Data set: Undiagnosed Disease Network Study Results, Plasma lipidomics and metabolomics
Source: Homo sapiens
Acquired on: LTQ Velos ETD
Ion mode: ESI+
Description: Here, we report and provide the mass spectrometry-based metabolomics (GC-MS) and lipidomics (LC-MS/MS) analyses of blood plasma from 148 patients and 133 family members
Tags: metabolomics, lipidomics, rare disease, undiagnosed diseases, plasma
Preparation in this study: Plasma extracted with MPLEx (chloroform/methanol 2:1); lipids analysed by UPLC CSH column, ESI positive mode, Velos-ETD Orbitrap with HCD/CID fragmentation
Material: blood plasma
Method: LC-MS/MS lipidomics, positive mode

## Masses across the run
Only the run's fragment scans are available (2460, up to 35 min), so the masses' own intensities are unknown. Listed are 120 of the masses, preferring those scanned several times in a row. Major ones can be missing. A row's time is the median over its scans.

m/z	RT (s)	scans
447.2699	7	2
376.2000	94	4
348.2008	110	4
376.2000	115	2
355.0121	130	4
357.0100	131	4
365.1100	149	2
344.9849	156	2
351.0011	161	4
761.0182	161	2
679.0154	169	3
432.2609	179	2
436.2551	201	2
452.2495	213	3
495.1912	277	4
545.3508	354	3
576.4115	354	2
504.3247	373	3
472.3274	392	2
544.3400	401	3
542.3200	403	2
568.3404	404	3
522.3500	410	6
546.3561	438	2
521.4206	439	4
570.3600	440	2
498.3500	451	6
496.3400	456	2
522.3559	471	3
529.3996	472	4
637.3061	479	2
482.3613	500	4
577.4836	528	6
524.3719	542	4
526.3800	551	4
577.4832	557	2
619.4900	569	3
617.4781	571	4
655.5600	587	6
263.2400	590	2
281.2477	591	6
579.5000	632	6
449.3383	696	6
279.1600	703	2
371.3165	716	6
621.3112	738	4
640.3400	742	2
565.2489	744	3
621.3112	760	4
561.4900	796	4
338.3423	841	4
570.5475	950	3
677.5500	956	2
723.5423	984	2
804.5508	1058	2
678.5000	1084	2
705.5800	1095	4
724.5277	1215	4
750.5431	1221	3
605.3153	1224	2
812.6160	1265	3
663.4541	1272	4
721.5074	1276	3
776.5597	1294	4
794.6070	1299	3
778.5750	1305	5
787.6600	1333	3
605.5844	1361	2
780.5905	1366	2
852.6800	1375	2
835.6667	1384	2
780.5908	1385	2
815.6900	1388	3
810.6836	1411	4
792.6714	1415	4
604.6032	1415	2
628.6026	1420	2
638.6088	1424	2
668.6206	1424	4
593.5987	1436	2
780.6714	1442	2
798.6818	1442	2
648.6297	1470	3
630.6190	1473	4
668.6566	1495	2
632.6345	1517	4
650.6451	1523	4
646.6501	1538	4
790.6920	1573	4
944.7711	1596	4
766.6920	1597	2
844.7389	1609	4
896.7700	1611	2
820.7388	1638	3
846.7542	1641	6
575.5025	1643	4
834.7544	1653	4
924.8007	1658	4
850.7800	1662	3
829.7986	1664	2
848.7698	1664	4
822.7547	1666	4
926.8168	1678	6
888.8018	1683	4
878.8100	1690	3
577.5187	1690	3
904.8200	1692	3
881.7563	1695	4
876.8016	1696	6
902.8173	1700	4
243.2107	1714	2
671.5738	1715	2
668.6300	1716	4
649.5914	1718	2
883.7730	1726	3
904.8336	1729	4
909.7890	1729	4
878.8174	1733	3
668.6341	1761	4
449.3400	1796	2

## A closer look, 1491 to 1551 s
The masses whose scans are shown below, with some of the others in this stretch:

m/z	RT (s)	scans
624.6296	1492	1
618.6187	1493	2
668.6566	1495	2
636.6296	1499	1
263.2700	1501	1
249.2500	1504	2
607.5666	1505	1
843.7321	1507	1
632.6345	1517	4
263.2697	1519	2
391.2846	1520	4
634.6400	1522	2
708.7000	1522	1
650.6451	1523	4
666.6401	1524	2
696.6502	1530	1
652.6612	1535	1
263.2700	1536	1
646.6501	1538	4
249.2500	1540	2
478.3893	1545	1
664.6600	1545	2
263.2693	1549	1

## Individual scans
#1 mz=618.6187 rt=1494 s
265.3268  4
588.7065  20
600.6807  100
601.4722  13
Composition C41H80NO2+; not identified further. This scan alone may not settle the call. Much of the strong signal is not assigned to this ion.

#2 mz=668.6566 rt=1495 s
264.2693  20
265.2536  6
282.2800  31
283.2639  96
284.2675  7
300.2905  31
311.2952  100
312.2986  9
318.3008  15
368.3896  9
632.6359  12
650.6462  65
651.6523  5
Likely the lipid Cer 42:0;O3 (C42H85NO4, [M+H]+).
Peaks: 264.2693: C18H34N+; 265.2536: C18H33O+; 282.2800: C18H36NO+; 283.2639: C18H35O2+; 300.2905: C18H38NO2+; 311.2952: C20H39O2+; 318.3008: C18H40NO3+; 368.3896: C24H50NO+; 632.6359: C42H82NO2+ (loss of 2 H2O); 650.6462: C42H84NO3+ (loss of H2O)

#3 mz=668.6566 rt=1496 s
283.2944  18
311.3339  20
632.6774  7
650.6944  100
Likely inorganic or metal-containing ion.

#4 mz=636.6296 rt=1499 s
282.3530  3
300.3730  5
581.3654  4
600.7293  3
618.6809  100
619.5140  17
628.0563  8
Ion formula probably C41H82NO3+.

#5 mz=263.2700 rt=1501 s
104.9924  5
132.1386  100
Ion formula probably C14H35N2O2+.
Peaks: 132.1386: C7H18NO+ (loss of C7H17NO)

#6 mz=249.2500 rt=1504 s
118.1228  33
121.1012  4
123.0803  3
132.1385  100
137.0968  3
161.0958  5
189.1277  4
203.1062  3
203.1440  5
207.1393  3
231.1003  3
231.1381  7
Not annotated.

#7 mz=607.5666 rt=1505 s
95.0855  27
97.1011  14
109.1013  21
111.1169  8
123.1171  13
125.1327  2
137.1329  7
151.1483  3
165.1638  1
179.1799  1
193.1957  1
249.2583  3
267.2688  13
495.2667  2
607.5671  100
Composition C39H75O4+; not identified further. Class: Glycerolipids.
Peaks: 95.0855: C7H11+; 97.1011: C7H13+; 109.1013: C8H13+; 111.1169: C8H15+; 123.1171: C9H15+; 125.1327: C9H17+; 137.1329: C10H17+; 151.1483: C11H19+; 165.1638: C12H21+; 249.2583: C18H33+; 267.2688: C18H35O+; 607.5671: C39H75O4+ (precursor)

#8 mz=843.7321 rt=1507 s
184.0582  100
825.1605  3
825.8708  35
Ion formula probably C49H100N2O6P+. This scan alone may not settle the call. Much of the strong signal is not assigned to this ion.

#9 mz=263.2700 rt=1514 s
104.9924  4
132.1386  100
Ion formula probably C14H35N2O2+.
Peaks: 132.1386: C7H18NO+ (loss of C7H17NO)

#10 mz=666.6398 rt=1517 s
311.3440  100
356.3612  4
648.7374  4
Ion formula probably C42H84NO4+. This scan alone may not settle the call. Much of the strong signal is not assigned to this ion.

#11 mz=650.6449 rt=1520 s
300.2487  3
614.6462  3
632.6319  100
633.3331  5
Ion C42H84NO3+, likely [M+H]+ of C42H83NO3; structure open. Class: Sphingolipids. This scan alone may not settle the call.
Peaks: 632.6319: C42H82NO2+ (loss of H2O)

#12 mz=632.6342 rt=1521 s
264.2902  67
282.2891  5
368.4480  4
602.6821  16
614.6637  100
Composition C42H82NO2+; not identified further. This scan alone may not settle the call. Much of the strong signal is not assigned to this ion.

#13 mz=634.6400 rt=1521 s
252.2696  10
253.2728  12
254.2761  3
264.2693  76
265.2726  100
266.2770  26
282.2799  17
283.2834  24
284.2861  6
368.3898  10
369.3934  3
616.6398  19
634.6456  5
Ion formula probably C42H82NO2+. The selected precursor is its M+2 isotope peak.

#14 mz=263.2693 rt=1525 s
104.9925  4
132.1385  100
Ion formula probably C14H35N2O2+.
Peaks: 132.1385: C7H18NO+ (loss of C7H17NO)

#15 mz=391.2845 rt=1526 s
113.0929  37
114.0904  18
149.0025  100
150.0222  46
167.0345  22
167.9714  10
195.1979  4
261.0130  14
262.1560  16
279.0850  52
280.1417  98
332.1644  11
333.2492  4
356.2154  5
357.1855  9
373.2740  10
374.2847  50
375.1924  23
Ion formula probably C24H39O4+. Much of the strong signal is not assigned to this ion.

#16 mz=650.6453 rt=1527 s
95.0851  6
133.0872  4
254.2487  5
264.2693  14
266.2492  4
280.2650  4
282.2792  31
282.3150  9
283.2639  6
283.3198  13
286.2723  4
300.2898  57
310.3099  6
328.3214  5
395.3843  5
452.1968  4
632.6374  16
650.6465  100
Ion C42H84NO3+, likely [M+H-H2O]+ of C42H85NO4; structure open. Class: Sphingolipids.
Peaks: 95.0851: C7H11+; 254.2487: C16H32NO+; 264.2693: C18H34N+; 266.2492: C17H32NO+; 280.2650: C18H34NO+; 282.2792: C18H36NO+; 282.3150: C19H40N+; 283.2639: C18H35O2+; 300.2898: C18H38NO2+; 310.3099: C20H40NO+; 328.3214: C20H42NO2+; 632.6374: C42H82NO2+ (loss of H2O); 650.6465: C42H84NO3+ (precursor)

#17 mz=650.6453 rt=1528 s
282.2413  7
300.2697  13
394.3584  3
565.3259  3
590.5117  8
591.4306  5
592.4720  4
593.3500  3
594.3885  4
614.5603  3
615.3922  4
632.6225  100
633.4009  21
Ion formula probably C42H84NO3+.

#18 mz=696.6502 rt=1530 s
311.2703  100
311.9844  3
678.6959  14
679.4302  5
Ion formula probably C43H86NO5+.

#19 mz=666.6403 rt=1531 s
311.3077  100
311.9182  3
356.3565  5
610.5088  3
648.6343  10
Ion formula probably C42H84NO4+. Much of the strong signal is not assigned to this ion.

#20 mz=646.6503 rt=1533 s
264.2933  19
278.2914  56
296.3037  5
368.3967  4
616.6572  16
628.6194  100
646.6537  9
Ion C43H84NO2+, likely [M+H-H2O]+ of C43H85NO3; structure open. Class: Sphingolipids. This scan alone may not settle the call.
Peaks: 628.6194: C43H80O2+•; 646.6537: C43H84NO2+ (precursor)

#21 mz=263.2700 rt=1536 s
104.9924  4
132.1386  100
Ion formula probably C14H35N2O2+.
Peaks: 132.1386: C7H18NO+ (loss of C7H17NO)

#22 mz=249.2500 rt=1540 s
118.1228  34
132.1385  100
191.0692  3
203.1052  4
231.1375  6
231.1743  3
No confident match or formula.

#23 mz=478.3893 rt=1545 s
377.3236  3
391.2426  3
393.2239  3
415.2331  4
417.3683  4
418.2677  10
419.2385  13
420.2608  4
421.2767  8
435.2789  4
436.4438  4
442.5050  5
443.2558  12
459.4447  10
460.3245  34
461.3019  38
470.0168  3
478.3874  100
Ion formula probably C29H52NO4+. This scan alone may not settle the call.

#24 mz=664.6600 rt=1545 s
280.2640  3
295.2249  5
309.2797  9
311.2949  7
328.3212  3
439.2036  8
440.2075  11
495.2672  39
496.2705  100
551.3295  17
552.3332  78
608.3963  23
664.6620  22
Ion formula probably C43H86NO3+. Much of the strong signal is not assigned to this ion.

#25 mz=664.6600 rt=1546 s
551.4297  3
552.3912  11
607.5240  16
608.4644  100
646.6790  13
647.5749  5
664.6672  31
Ion formula probably C43H86NO3+. Much of the strong signal is not assigned to this ion.

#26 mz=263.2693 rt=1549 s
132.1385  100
Ion formula probably C14H35N2O2+.
Peaks: 132.1385: C7H18NO+ (loss of C7H17NO)

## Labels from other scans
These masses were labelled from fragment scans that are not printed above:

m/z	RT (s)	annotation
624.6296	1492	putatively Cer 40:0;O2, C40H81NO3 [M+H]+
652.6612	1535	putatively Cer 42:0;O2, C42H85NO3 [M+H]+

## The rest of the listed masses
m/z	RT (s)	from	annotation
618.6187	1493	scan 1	probably C41H80NO2+ (the spectrum may be mixed)
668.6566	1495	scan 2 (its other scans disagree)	likely Cer 42:0;O3, C42H85NO4 [M+H]+
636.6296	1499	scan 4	tentatively C41H82NO3+
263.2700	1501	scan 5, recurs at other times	tentatively C14H35N2O2+ (perhaps background, or a peak's tail)
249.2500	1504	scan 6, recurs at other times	no label (perhaps background, or a peak's tail)
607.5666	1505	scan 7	C39H75O4+
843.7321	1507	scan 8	tentatively C49H100N2O6P+ (the spectrum may be mixed)
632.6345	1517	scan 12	probably C42H82NO2+ (the spectrum may be mixed)
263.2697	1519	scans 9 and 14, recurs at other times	tentatively C14H35N2O2+ (perhaps background, or a peak's tail)
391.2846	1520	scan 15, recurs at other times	tentatively C24H39O4+ (the spectrum may be mixed) (perhaps background, or a peak's tail)
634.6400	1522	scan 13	perhaps an isotope peak of C42H82NO2+
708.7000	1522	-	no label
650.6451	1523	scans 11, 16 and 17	probably C42H83NO3 [M+H]+
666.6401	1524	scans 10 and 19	tentatively C42H84NO4+ (the spectrum may be mixed)
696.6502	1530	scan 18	tentatively C43H86NO5+
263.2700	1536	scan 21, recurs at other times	tentatively C14H35N2O2+ (perhaps background, or a peak's tail)
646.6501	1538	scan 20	probably C43H85NO3 [M+H-H2O]+
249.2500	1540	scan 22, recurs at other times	no label (perhaps background, or a peak's tail)
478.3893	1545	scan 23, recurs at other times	tentatively C29H52NO4+ (perhaps background, or a peak's tail)
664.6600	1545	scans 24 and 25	tentatively C43H86NO3+ (the spectrum may be mixed)
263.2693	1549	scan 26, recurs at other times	tentatively C14H35N2O2+ (perhaps background, or a peak's tail)